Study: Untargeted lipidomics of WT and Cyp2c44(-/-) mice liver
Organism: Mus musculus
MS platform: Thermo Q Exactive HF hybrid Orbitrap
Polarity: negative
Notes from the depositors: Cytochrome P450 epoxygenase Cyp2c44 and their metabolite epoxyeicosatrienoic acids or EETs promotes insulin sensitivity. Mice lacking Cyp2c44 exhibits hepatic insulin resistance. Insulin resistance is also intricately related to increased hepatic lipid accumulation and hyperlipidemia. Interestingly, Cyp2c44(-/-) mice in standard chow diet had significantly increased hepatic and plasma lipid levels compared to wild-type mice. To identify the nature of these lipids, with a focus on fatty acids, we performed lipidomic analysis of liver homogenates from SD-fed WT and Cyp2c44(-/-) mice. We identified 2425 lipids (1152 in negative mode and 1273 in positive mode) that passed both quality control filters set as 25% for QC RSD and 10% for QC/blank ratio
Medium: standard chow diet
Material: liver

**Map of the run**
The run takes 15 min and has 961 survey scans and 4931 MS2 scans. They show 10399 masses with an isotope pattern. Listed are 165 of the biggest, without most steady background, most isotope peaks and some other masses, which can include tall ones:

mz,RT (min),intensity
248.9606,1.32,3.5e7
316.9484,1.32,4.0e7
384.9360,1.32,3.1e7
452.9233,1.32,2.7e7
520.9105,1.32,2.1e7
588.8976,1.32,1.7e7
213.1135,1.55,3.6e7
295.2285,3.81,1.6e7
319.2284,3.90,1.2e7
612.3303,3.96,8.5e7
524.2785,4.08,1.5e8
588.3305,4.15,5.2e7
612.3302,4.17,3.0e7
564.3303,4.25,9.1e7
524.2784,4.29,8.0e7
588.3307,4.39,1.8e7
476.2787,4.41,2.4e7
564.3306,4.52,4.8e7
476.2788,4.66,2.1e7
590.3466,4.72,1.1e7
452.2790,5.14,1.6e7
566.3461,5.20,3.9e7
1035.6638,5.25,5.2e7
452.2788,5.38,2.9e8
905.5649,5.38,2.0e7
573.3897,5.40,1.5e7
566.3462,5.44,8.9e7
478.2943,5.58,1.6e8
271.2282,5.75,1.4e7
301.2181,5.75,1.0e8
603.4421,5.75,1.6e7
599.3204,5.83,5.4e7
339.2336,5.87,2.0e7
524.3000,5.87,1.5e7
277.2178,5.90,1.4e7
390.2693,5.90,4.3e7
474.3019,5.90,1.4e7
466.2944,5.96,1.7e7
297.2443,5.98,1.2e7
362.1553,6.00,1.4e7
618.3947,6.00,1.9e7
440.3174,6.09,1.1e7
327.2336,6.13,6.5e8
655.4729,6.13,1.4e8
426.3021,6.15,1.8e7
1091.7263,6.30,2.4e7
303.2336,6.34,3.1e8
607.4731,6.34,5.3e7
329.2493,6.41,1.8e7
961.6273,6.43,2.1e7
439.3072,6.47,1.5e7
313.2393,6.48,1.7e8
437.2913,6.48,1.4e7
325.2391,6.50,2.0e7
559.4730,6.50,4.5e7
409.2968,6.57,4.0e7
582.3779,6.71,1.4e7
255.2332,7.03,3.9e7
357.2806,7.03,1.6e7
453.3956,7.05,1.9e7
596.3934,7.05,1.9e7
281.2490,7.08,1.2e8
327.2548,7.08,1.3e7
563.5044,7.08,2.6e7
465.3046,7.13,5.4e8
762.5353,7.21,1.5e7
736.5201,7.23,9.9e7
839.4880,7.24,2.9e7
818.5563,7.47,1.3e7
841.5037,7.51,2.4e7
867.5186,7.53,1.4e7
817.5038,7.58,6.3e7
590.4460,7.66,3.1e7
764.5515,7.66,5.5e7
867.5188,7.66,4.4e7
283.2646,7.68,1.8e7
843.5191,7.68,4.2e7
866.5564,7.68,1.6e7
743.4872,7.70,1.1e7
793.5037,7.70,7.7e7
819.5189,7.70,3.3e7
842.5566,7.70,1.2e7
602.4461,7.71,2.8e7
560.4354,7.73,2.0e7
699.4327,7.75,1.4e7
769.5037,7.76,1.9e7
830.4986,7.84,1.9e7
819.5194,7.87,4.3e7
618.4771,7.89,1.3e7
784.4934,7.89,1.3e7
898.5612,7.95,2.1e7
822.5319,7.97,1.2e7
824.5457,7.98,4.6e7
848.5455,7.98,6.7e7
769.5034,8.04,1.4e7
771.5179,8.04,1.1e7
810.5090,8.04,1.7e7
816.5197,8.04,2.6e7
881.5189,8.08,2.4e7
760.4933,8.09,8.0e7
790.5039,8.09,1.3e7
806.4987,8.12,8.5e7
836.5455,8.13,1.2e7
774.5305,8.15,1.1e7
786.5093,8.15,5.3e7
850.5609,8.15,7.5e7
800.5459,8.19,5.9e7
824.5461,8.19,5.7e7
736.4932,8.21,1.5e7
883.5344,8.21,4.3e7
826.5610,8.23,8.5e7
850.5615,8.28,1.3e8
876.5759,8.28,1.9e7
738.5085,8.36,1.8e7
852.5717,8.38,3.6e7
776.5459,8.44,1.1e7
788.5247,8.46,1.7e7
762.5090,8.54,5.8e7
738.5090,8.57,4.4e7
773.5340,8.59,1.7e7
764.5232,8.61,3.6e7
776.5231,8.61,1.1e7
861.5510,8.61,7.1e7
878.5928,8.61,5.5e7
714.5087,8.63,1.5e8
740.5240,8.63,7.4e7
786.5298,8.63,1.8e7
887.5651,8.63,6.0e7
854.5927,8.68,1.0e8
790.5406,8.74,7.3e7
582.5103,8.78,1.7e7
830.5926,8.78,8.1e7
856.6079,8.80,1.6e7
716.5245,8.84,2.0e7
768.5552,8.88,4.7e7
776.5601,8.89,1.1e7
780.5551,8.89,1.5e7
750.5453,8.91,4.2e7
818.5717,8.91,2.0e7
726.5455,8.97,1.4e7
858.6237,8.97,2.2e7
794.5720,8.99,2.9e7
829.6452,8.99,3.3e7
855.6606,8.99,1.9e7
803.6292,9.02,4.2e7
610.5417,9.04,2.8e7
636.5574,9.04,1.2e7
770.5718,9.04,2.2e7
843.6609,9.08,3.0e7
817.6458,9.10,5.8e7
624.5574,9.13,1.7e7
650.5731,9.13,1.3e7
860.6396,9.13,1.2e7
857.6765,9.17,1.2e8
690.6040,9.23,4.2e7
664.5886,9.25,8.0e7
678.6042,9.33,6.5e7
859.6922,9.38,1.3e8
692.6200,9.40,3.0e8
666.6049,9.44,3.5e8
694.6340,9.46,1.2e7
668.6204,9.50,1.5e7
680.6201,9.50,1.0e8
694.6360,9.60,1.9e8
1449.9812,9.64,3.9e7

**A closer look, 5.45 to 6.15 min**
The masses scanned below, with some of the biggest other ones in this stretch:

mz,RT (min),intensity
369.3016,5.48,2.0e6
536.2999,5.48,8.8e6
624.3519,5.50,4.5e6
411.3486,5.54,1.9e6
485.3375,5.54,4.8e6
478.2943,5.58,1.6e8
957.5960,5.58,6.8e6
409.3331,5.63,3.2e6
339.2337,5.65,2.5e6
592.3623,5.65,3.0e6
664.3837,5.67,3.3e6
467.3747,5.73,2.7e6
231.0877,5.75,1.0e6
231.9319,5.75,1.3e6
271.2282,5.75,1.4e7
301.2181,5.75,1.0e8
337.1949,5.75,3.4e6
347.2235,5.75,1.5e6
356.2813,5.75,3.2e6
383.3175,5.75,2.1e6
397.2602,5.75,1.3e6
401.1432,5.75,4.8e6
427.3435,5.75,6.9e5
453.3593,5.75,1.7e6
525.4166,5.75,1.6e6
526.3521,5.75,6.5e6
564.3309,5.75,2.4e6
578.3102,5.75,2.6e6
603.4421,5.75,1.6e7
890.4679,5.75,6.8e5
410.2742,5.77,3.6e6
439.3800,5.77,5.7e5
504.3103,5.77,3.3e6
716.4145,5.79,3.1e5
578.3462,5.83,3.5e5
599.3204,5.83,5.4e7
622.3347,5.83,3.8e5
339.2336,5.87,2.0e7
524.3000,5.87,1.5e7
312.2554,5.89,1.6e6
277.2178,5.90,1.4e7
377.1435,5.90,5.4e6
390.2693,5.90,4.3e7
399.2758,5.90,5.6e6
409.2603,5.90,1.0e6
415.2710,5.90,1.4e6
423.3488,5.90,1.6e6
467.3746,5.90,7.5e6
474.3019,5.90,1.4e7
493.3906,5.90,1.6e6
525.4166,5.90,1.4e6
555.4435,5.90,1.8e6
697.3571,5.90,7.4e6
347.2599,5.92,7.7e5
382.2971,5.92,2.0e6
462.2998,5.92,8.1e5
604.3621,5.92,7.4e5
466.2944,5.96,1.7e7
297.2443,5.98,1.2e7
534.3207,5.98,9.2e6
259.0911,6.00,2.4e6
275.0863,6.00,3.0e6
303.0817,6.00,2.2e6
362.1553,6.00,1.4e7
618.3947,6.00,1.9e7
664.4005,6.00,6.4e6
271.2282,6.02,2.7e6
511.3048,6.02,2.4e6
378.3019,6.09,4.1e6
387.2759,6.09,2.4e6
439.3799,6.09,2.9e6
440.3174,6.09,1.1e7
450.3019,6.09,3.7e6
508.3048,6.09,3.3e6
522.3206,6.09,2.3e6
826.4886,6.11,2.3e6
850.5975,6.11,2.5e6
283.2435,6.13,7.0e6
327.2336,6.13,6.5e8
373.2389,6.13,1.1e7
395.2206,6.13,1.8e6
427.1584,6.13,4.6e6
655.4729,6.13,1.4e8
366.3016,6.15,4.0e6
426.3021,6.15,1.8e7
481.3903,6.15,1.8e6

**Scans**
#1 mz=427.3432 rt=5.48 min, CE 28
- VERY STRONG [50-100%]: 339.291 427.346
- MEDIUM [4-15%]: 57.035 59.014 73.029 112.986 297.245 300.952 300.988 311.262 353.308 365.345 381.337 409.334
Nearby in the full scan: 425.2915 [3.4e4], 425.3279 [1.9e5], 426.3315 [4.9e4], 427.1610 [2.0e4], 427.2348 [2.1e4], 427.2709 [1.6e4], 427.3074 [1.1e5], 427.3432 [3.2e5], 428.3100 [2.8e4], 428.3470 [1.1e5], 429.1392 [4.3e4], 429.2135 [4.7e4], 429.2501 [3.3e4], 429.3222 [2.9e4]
The ion is C25H47O5-.
Peak formulas, by exact mass:
  57.035 C3H5O-
  59.014 C2H3O2-
  73.029 C3H5O2-
  297.245 C18H33O3-
  339.291 C21H39O3- (loss of C4H8O2)
  353.308 C22H41O3- (loss of C3H6O2)
  381.337 C24H45O3- (loss of CH2O2)
  409.334 C25H45O4- (loss of H2O)
  427.346 C25H47O5- (precursor)

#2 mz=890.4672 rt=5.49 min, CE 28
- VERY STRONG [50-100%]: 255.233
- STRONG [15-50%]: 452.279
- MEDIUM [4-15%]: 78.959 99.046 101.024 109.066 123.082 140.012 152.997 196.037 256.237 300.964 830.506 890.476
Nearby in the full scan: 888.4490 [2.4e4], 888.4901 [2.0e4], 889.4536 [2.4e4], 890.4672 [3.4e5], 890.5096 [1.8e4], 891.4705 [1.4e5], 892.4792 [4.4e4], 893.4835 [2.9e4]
By mass alone: 123.082 C8H11O-, 109.066 C7H9O-, 101.024 C4H5O3-, 99.046 C5H7O2-.

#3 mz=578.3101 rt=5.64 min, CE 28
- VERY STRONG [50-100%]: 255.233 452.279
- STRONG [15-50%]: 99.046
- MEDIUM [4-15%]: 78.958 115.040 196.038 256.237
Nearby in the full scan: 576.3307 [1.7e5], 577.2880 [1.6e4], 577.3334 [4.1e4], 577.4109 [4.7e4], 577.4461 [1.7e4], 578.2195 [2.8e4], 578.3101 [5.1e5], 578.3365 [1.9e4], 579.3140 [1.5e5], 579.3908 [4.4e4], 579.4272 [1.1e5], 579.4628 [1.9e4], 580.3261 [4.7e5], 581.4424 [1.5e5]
Tentatively the lipid PE 22:2;O2 (C27H50NO10P, [M-H]-).
Peak formulas, by exact mass:
  78.958 O3P-
  99.046 C5H7O2-
  115.040 C5H7O3-
  196.038 C5H11NO5P-
  255.233 C16H31O2-
  452.279 C21H43NO7P-

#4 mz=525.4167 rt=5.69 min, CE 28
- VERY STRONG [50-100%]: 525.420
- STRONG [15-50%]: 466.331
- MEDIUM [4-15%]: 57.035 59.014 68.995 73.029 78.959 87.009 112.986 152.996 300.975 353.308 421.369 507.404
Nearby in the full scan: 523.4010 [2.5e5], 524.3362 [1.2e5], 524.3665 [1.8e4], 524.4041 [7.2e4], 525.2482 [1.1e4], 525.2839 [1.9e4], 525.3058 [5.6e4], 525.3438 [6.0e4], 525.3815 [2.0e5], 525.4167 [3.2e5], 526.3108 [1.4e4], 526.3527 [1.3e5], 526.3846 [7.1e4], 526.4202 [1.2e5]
By mass alone: 87.009 C3H3O3-, 73.029 C3H5O2-, 59.014 C2H3O2-, 57.035 C3H5O-. The spectrum may be mixed.

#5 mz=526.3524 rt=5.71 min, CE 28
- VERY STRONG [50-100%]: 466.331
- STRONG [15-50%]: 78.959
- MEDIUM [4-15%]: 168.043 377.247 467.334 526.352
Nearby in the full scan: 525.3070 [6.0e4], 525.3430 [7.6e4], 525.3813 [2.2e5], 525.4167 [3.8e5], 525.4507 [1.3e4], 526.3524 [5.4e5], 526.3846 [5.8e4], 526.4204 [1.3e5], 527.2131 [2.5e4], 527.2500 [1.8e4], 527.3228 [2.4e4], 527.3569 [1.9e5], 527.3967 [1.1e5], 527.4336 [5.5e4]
Ion C25H53NO8P-, likely [M+HCOO]- of C24H52NO6P; structure open. Class: Glycerophospholipids.
Peak formulas, by exact mass:
  78.959 O3P-
  168.043 C4H11NO4P-
  377.247 C19H38O5P-
  466.331 C23H49NO6P- (loss of C2H4O2)
  526.352 C25H53NO8P- (precursor)

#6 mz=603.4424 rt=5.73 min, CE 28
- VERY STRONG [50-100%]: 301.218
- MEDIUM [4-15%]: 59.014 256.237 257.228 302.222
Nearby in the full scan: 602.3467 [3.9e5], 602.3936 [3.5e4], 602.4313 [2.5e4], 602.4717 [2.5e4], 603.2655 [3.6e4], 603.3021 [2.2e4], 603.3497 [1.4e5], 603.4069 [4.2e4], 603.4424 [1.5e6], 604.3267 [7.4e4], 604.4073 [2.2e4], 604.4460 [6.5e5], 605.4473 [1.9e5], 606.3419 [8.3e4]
The ion is C40H59O4-.
Peak formulas, by exact mass:
  59.014 C2H3O2-
  257.228 C19H29-
  301.218 C20H29O2-

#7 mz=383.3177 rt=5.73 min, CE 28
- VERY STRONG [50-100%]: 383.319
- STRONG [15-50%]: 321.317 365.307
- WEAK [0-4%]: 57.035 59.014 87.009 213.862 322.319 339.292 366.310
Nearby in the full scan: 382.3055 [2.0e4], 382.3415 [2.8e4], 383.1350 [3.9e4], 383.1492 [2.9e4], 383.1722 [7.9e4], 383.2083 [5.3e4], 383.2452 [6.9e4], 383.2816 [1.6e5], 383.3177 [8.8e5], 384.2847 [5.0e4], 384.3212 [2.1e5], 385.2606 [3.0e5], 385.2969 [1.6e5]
Ion C23H43O4-, likely [M-H]- of C23H44O4; structure open. Class: Fatty Acyls.
Peak formulas, by exact mass:
  57.035 C3H5O-
  59.014 C2H3O2-
  87.009 C3H3O3-
  321.317 C22H41O- (loss of CH2O3)
  339.292 C21H39O3- (loss of C2H4O)
  365.307 C23H41O3- (loss of H2O)
  383.319 C23H43O4- (precursor)

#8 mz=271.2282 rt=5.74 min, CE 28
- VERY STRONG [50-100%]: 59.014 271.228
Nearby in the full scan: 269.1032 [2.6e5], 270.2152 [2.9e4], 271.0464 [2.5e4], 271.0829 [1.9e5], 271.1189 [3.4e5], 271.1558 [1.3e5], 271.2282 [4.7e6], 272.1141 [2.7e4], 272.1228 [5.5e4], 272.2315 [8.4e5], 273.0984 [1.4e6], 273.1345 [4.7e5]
The ion is C16H31O3-.
Peak formulas, by exact mass:
  59.014 C2H3O2-
  271.228 C16H31O3- (precursor)

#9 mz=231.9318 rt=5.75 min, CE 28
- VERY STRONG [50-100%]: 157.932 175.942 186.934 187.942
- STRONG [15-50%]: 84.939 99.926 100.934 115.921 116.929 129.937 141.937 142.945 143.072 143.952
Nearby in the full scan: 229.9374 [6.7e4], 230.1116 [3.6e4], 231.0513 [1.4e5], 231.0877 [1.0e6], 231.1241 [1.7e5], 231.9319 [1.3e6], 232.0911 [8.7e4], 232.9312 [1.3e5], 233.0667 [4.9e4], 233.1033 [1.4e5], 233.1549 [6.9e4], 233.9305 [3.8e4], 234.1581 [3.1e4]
Reads as inorganic or metal-containing ion.

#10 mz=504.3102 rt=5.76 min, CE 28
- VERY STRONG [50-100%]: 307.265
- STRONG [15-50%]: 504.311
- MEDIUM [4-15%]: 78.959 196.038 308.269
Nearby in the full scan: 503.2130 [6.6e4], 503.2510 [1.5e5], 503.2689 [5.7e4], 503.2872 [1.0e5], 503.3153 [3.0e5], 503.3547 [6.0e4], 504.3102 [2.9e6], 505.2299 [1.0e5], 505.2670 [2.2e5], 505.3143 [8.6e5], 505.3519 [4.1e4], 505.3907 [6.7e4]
Lipid: LPE 20:2 (C25H48NO7P, [M-H]-).
Peak formulas, by exact mass:
  78.959 O3P-
  196.038 C5H11NO5P-
  307.265 C20H35O2-
  504.311 C25H47NO7P- (precursor)

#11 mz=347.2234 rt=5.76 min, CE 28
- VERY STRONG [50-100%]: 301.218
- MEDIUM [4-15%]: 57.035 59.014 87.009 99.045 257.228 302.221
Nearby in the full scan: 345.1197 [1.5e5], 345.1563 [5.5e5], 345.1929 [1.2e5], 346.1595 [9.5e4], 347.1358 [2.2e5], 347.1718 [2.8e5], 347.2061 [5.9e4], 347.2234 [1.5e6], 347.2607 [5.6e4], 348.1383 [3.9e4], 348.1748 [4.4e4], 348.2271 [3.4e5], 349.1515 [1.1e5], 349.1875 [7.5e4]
The ion is C21H31O4-. Class: Fatty Acyls.
Peak formulas, by exact mass:
  57.035 C3H5O-
  59.014 C2H3O2-
  87.009 C3H3O3-
  99.045 C5H7O2-
  257.228 C19H29- (loss of C2H2O4)
  301.218 C20H29O2- (loss of CH2O2)

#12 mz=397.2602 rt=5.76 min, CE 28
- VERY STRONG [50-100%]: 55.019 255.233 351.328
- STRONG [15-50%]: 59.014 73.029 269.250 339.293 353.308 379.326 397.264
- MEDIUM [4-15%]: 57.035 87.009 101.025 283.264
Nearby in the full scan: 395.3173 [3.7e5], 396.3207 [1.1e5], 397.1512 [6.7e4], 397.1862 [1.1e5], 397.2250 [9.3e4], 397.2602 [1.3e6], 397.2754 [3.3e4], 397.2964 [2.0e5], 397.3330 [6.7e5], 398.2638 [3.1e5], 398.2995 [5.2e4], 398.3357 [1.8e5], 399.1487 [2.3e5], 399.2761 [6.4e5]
Ion C22H37O6-, likely [M-H]- of C22H38O6; structure open.
Peak formulas, by exact mass:
  55.019 C3H3O-
  57.035 C3H5O-
  59.014 C2H3O2-
  73.029 C3H5O2-
  87.009 C3H3O3-
  101.025 C4H5O3-
  255.233 C16H31O2-
  269.250 C17H33O2-
  283.264 C18H35O2-
  397.264 C22H37O6- (precursor)

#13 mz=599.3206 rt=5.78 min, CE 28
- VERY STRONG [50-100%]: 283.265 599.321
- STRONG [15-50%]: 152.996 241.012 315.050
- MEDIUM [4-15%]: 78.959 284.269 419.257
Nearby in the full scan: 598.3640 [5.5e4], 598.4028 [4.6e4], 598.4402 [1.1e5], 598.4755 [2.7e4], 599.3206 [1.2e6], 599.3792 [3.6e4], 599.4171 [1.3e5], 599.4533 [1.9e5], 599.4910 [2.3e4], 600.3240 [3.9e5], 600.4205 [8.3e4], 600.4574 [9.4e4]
Fragments are those of a lysophosphatidylinositol. Mass fits LPI 18:0, C27H53O12P, as [M-H]-. Branching and the place of the chain on the backbone are not determined.
Peak formulas, by exact mass:
  78.959 O3P-
  152.996 C3H6O5P-
  241.012 C6H10O8P-
  283.265 C18H35O2-
  315.050 C9H16O10P-
  419.257 C21H40O6P-
  599.321 C27H52O12P- (precursor)

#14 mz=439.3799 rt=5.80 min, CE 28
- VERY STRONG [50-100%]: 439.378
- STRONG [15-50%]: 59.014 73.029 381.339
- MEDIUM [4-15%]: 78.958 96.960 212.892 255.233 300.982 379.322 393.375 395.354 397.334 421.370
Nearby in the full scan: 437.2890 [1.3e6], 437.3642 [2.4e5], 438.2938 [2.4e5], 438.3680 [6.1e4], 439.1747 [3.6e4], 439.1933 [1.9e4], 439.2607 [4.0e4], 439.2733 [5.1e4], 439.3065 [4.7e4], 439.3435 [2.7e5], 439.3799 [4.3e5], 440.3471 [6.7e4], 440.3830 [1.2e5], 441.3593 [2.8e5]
The ion is C27H51O4-.
Peak formulas, by exact mass:
  59.014 C2H3O2-
  73.029 C3H5O2-
  255.233 C16H31O2-
  379.322 C24H43O3- (loss of C3H8O)
  381.339 C24H45O3- (loss of C3H6O)
  393.375 C26H49O2- (loss of CH2O2)
  395.354 C25H47O3- (loss of C2H4O)
  397.334 C24H45O4- (loss of C3H6)
  421.370 C27H49O3- (loss of H2O)
  439.378 C27H51O4- (precursor)

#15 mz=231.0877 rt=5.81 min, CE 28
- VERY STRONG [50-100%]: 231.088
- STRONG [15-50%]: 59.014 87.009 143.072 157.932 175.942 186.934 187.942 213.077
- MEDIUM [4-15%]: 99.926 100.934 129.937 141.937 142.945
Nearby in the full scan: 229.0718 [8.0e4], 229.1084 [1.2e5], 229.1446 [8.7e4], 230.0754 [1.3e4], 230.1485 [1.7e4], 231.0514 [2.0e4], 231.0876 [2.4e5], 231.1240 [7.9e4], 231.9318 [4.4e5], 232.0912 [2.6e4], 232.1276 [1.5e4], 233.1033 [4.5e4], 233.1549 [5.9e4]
The ion is C10H15O6-. A better scan would help confirm this.

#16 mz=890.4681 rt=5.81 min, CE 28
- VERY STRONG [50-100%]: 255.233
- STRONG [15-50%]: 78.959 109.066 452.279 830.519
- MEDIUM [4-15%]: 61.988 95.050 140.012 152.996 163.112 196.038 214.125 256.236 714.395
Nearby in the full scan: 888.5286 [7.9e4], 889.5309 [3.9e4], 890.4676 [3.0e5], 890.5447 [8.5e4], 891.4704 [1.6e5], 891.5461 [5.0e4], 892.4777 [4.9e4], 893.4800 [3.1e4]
By mass alone: 109.066 C7H9O-, 95.050 C6H7O-.

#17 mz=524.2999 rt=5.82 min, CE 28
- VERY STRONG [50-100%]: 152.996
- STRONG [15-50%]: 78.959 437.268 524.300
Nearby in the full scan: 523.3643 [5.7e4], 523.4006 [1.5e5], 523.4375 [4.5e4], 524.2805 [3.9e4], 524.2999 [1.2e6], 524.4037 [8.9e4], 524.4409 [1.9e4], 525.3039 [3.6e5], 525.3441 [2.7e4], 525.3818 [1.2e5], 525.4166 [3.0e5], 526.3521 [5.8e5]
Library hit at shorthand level: LPS 18:0 | C24H48NO9P | [M-H]-.
Peak formulas, by exact mass:
  78.959 O3P-
  152.996 C3H6O5P-
  437.268 C21H42O7P- (loss of C3H5NO2)
  524.300 C24H47NO9P- (precursor)

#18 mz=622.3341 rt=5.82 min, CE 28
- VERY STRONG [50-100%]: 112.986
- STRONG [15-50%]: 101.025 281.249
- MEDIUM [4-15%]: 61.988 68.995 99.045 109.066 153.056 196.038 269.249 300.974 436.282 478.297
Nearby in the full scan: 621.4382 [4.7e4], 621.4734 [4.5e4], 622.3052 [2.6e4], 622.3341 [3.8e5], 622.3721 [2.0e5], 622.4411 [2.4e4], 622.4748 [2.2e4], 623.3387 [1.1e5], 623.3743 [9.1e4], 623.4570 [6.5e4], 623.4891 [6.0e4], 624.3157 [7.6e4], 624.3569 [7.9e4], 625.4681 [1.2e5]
By mass alone: 109.066 C7H9O-, 101.025 C4H5O3-.

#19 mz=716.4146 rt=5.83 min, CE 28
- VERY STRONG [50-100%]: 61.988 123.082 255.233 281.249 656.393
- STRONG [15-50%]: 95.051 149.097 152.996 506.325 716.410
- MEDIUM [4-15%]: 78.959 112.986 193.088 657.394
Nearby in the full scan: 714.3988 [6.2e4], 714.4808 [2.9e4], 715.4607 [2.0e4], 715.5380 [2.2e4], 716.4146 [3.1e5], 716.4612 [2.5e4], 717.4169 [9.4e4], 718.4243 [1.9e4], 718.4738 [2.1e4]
Losses from the precursor: C2H4O2 to 656.393. By mass alone: 149.097 C10H13O-, 123.082 C8H11O-, 95.051 C6H7O-.

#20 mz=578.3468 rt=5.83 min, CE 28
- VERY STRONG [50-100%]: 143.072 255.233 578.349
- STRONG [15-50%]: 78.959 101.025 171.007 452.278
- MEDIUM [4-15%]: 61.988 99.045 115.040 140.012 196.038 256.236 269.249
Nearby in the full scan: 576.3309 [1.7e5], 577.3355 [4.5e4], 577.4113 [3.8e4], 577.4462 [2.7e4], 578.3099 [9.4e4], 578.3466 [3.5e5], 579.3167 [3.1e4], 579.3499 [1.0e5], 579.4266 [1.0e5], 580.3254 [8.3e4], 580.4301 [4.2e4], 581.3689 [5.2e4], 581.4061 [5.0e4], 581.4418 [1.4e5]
Formula only (level 4): ion C28H53NO9P-; adduct uncertain.
Peak formulas, by exact mass:
  78.959 O3P-
  99.045 C5H7O2-
  101.025 C4H5O3-
  115.040 C5H7O3-
  140.012 C2H7NO4P-
  143.072 C7H11O3-
  171.007 C3H8O6P-
  196.038 C5H11NO5P-
  255.233 C16H31O2-
  269.249 C17H33O2-
  452.278 C21H43NO7P-
  578.349 C28H53NO9P- (precursor)

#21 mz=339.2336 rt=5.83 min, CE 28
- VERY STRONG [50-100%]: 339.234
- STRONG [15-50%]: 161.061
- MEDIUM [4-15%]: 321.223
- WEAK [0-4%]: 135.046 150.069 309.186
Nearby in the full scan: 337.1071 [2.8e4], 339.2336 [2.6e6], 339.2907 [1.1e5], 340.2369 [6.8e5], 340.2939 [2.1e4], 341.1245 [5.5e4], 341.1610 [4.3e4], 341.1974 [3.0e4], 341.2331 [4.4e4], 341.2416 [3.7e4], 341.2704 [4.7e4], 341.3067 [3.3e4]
Ion C23H31O2-, likely [M-H]- of C23H32O2; structure open.
Peak formulas, by exact mass:
  135.046 C8H7O2-
  161.061 C10H9O2-
  309.186 C21H25O2- (loss of C2H6)
  321.223 C23H29O- (loss of H2O)
  339.234 C23H31O2- (precursor)

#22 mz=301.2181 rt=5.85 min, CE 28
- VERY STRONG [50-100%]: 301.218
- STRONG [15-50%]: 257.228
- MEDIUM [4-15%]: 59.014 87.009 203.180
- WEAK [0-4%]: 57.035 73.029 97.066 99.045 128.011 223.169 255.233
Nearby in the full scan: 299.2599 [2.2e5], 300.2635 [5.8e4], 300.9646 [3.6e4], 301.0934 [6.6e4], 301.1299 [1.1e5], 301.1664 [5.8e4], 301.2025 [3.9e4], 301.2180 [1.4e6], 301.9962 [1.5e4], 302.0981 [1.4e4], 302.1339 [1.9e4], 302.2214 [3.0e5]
Probably FA 20:5, C20H30O2, as [M-H]-.
Peak formulas, by exact mass:
  57.035 C3H5O-
  59.014 C2H3O2-
  73.029 C3H5O2-
  97.066 C6H9O-
  99.045 C5H7O2-
  203.180 C15H23- (loss of C5H6O2)
  257.228 C19H29- (loss of CO2)
  301.218 C20H29O2- (precursor)

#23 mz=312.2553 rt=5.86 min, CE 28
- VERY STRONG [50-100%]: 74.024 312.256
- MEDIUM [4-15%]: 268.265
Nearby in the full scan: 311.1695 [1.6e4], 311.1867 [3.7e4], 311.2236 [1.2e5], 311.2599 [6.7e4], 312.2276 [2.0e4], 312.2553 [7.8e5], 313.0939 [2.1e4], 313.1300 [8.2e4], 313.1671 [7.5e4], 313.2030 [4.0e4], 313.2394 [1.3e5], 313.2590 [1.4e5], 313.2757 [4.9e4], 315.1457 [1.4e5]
[M-H]- of C18H35NO3: N-palmitoylglycine, CCCCCCCCCCCCCCCC(=O)NCC(=O)O, or an isomer much like it. Class: Carboxylic acids and derivatives.
Peak formulas, by exact mass:
  74.024 C2H4NO2-
  268.265 C17H34NO- (loss of CO2)
  312.256 C18H34NO3- (precursor)

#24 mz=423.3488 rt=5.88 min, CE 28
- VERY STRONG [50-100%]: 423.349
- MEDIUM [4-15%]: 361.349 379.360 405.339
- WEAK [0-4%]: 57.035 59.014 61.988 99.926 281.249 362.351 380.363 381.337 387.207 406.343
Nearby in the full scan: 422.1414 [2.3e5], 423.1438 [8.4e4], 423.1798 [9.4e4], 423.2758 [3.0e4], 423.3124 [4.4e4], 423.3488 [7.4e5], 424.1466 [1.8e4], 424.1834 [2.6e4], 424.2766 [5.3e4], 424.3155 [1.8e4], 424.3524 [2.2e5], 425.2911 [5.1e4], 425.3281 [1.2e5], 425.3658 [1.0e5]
Ion C26H47O4-, likely [M-H]- of C26H48O4; structure open.
Peak formulas, by exact mass:
  57.035 C3H5O-
  59.014 C2H3O2-
  281.249 C18H33O2-
  361.349 C25H45O- (loss of CH2O3)
  379.360 C25H47O2- (loss of CO2)
  381.337 C24H45O3- (loss of C2H2O)
  405.339 C26H45O3- (loss of H2O)
  423.349 C26H47O4- (precursor)

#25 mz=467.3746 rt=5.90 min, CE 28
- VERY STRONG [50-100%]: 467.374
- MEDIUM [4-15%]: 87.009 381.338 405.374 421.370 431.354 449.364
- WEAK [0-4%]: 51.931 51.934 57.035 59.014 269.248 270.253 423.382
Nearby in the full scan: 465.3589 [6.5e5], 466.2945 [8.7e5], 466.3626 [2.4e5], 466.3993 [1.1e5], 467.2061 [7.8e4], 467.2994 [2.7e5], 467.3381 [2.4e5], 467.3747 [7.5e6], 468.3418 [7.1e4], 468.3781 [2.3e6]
The ion is C28H51O5-.
Peak formulas, by exact mass:
  57.035 C3H5O-
  59.014 C2H3O2-
  87.009 C3H3O3-
  269.248 C17H33O2-
  381.338 C24H45O3- (loss of C4H6O2)
  405.374 C27H49O2- (loss of CH2O3)
  421.370 C27H49O3- (loss of CH2O2)
  431.354 C28H47O3- (loss of 2 H2O)
  449.364 C28H49O4- (loss of H2O)
  467.374 C28H51O5- (precursor)

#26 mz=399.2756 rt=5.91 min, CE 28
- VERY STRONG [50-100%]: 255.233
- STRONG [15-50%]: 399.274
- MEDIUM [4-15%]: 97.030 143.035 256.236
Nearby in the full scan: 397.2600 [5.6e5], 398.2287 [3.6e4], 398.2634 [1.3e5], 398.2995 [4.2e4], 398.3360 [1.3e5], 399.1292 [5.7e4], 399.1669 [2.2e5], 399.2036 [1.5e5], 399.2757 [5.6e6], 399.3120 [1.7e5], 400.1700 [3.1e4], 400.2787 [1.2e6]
The ion is C22H39O6-.
Peak formulas, by exact mass:
  97.030 C5H5O2-
  143.035 C6H7O4-
  255.233 C16H31O2-
  399.274 C22H39O6- (precursor)

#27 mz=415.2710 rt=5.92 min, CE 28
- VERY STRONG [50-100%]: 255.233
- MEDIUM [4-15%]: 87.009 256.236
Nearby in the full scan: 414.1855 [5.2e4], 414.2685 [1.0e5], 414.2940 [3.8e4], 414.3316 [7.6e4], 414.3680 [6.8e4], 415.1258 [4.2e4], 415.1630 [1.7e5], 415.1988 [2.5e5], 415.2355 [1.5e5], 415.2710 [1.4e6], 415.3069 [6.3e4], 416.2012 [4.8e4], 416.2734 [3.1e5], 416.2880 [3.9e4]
Tentative composition C22H39O7-.
Peak formulas, by exact mass:
  87.009 C3H3O3-
  255.233 C16H31O2-

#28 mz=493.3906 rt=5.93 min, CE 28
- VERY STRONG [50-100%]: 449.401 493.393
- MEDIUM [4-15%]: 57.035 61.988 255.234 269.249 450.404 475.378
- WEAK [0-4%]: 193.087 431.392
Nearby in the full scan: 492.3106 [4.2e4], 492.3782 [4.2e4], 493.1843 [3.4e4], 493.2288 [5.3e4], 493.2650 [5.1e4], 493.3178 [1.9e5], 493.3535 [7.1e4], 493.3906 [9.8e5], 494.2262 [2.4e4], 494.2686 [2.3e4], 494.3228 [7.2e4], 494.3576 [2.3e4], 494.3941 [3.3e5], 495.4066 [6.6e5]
The ion is C30H53O5-.
Peak formulas, by exact mass:
  57.035 C3H5O-
  193.087 C11H13O3-
  255.234 C16H31O2-
  269.249 C17H33O2-
  449.401 C29H53O3- (loss of CO2)
  493.393 C30H53O5- (precursor)

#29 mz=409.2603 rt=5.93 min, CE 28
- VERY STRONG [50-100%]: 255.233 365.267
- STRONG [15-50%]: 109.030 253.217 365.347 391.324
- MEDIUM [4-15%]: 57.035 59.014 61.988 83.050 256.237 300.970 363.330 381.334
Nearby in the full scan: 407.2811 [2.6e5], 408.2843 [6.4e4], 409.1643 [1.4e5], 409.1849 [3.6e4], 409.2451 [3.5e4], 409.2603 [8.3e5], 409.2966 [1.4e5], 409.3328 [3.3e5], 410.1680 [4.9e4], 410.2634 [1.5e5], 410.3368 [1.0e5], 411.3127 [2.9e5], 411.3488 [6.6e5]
By mass alone: 109.030 C6H5O2-, 59.014 C2H3O2-, 57.035 C3H5O-.

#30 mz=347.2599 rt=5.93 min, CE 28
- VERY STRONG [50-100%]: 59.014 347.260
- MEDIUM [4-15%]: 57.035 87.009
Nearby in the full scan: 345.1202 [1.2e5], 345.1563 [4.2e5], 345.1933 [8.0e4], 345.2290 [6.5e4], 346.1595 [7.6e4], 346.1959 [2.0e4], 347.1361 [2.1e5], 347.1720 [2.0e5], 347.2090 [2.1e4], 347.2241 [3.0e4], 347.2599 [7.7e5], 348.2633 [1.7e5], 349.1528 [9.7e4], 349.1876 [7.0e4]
Tentative composition C22H35O3-.
Peak formulas, by exact mass:
  57.035 C3H5O-
  59.014 C2H3O2-
  87.009 C3H3O3-
  347.260 C22H35O3- (precursor)

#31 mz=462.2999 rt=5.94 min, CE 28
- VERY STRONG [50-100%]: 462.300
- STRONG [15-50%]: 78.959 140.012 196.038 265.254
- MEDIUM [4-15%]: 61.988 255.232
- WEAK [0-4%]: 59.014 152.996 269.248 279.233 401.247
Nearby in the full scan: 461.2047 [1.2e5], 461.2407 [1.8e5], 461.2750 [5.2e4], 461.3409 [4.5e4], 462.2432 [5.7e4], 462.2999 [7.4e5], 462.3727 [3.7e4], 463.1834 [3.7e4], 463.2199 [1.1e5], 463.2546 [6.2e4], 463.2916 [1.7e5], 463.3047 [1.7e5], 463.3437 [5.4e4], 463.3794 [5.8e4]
The ion is C23H45NO6P-.
Peak formulas, by exact mass:
  59.014 C2H3O2-
  78.959 O3P-
  140.012 C2H7NO4P-
  152.996 C3H6O5P-
  196.038 C5H11NO5P-
  265.254 C18H33O-
  269.248 C17H33O2-
  279.233 C18H31O2-
  401.247 C21H38O5P- (loss of C2H7NO)
  462.300 C23H45NO6P- (precursor)

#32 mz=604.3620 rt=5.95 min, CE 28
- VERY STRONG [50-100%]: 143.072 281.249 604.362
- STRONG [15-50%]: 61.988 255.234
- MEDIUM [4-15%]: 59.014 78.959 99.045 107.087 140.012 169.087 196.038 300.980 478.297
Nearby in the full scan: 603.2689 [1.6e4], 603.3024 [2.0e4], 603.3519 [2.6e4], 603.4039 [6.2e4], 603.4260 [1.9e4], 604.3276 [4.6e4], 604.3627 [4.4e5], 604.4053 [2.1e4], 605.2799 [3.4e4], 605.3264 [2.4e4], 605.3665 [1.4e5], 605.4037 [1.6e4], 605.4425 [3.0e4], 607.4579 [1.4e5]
The ion is C30H55NO9P-.
Peak formulas, by exact mass:
  59.014 C2H3O2-
  78.959 O3P-
  99.045 C5H7O2-
  107.087 C8H11-
  140.012 C2H7NO4P-
  143.072 C7H11O3-
  169.087 C9H13O3-
  196.038 C5H11NO5P-
  255.234 C16H31O2-
  281.249 C18H33O2-
  604.362 C30H55NO9P- (precursor)

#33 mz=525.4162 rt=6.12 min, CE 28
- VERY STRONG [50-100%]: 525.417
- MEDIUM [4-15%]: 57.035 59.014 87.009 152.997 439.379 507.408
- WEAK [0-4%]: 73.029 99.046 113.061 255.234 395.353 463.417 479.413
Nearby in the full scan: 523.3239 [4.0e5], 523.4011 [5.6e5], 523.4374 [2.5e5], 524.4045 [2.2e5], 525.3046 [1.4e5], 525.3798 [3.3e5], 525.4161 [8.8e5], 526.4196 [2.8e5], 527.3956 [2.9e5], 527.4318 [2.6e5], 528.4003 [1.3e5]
Tentative composition C31H57O6-.
Peak formulas, by exact mass:
  57.035 C3H5O-
  59.014 C2H3O2-
  73.029 C3H5O2-
  87.009 C3H3O3-
  99.046 C5H7O2-
  113.061 C6H9O2-
  255.234 C16H31O2-
  395.353 C25H47O3-
  439.379 C27H51O4- (loss of C4H6O2)
  463.417 C30H55O3- (loss of CH2O3)
  479.413 C30H55O4- (loss of CH2O2)
  507.408 C31H55O5- (loss of H2O)
  525.417 C31H57O6- (precursor)

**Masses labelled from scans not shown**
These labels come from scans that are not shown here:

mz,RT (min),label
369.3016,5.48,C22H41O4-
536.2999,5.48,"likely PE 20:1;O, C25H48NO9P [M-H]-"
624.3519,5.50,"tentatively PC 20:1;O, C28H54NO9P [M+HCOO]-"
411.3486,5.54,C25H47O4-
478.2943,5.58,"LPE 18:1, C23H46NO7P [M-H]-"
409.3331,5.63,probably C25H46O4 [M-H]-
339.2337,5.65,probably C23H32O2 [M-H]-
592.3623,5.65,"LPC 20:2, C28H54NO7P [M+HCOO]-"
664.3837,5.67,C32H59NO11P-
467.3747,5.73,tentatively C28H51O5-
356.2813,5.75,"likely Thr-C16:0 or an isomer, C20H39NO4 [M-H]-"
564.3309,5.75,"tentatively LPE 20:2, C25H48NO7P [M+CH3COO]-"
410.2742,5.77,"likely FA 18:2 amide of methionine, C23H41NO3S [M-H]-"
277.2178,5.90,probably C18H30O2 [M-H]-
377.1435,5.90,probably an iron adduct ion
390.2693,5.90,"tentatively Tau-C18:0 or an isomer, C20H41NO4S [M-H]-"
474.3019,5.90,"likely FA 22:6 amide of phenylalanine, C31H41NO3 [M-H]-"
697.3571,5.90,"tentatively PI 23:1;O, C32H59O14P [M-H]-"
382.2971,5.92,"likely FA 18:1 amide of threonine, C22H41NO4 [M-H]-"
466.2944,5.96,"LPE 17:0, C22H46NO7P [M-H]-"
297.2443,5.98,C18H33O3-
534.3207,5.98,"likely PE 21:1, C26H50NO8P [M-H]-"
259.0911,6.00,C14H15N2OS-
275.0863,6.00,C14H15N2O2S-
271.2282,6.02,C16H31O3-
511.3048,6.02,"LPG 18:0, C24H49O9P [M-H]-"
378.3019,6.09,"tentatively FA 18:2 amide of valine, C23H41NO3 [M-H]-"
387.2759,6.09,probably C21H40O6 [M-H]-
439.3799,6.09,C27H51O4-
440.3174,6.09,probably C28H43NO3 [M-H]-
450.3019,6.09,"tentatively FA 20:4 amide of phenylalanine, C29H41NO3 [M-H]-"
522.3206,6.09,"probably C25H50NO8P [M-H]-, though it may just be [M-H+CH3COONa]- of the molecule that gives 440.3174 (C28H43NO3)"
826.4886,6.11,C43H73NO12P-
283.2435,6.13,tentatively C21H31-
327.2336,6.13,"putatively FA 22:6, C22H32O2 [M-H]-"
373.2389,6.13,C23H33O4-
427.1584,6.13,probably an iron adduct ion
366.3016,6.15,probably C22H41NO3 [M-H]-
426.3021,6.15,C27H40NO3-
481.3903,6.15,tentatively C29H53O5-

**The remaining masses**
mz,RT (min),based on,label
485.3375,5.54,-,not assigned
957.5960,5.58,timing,probably [2M-H]- of the molecule that gives 478.2943 (LPE 18:1)
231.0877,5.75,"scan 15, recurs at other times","probably C10H15O6- (perhaps background, or a peak's tail)"
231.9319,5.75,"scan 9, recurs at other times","probably an inorganic or metal-containing ion (perhaps background, or a peak's tail)"
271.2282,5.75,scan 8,C16H31O3-
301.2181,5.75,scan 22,"likely FA 20:5, C20H30O2 [M-H]-"
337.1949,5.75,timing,probably [M+Cl]- of the molecule that gives 301.2181 (likely FA 20:5)
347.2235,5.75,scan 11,C21H31O4-
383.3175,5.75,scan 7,probably C23H44O4 [M-H]-
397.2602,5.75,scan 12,probably C22H38O6 [M-H]-
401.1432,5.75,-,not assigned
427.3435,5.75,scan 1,C25H47O5-
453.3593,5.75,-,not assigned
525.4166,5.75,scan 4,not assigned
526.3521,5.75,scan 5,probably C24H52NO6P [M+HCOO]-
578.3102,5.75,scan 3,"tentatively PE 22:2;O2, C27H50NO10P [M-H]-"
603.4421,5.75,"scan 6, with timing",probably [2M-H]- of the molecule that gives 301.2181 (likely FA 20:5)
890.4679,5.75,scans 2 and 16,not assigned
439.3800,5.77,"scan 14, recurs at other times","C27H51O4- (perhaps background, or a peak's tail)"
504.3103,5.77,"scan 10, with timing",probably [M-H]- of the molecule that gives 564.3309 (tentatively LPE 20:2)
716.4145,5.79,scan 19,not assigned
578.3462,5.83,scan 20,C28H53NO9P-
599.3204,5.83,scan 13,"LPI 18:0, C27H53O12P [M-H]-"
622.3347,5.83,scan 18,not assigned
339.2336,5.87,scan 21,probably C23H32O2 [M-H]-
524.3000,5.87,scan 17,"putatively LPS 18:0, C24H48NO9P [M-H]-"
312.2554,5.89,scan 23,"N-palmitoylglycine or an isomer, C18H35NO3 [M-H]-"
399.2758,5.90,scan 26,C22H39O6-
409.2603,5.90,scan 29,not assigned
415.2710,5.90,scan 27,tentatively C22H39O7-
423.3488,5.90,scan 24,probably C26H48O4 [M-H]-
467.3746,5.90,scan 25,C28H51O5-
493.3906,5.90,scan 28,C30H53O5-
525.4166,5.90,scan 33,tentatively C31H57O6-
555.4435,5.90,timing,probably [2M-H]- of the molecule that gives 277.2178 (C18H30O2)
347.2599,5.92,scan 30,tentatively C22H35O3-
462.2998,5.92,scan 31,C23H45NO6P-
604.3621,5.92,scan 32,C30H55NO9P-
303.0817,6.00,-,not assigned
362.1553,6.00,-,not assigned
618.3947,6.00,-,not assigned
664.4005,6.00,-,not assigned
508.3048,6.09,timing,probably [M-H+HCOONa]- of the molecule that gives 440.3174 (C28H43NO3)
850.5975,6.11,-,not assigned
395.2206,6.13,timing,probably [M-H+HCOONa]- of the molecule that gives 327.2336 (putatively FA 22:6)
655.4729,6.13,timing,probably [2M-H]- of the molecule that gives 327.2336 (putatively FA 22:6)

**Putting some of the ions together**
- At 5.58 min, 2 masses probably come from one molecule, LPE 18:1 (C23H46NO7P): 478.2943 [M-H]- and 957.5960 [2M-H]-.
- At 5.75 min, 3 masses probably come from one molecule, likely FA 20:5 (C20H30O2): 301.2181 [M-H]-, 337.1949 [M+Cl]- and 603.4421 [2M-H]-.
- At 5.75 min, 2 masses probably come from one molecule, tentatively LPE 20:2 (C25H48NO7P): 564.3309 [M+CH3COO]- and 504.3103 [M-H]-.
- At 5.90 min, 2 masses probably come from one molecule, C18H30O2: 277.2178 [M-H]- and 555.4435 [2M-H]-.
- At 6.09 min, 2 masses probably come from one molecule, C28H43NO3: 440.3174 [M-H]- and 508.3048 [M-H+HCOONa]-.
- At 6.13 min, 3 masses probably come from one molecule, putatively FA 22:6 (C22H32O2): 327.2336 [M-H]-, 395.2206 [M-H+HCOONa]- and 655.4729 [2M-H]-.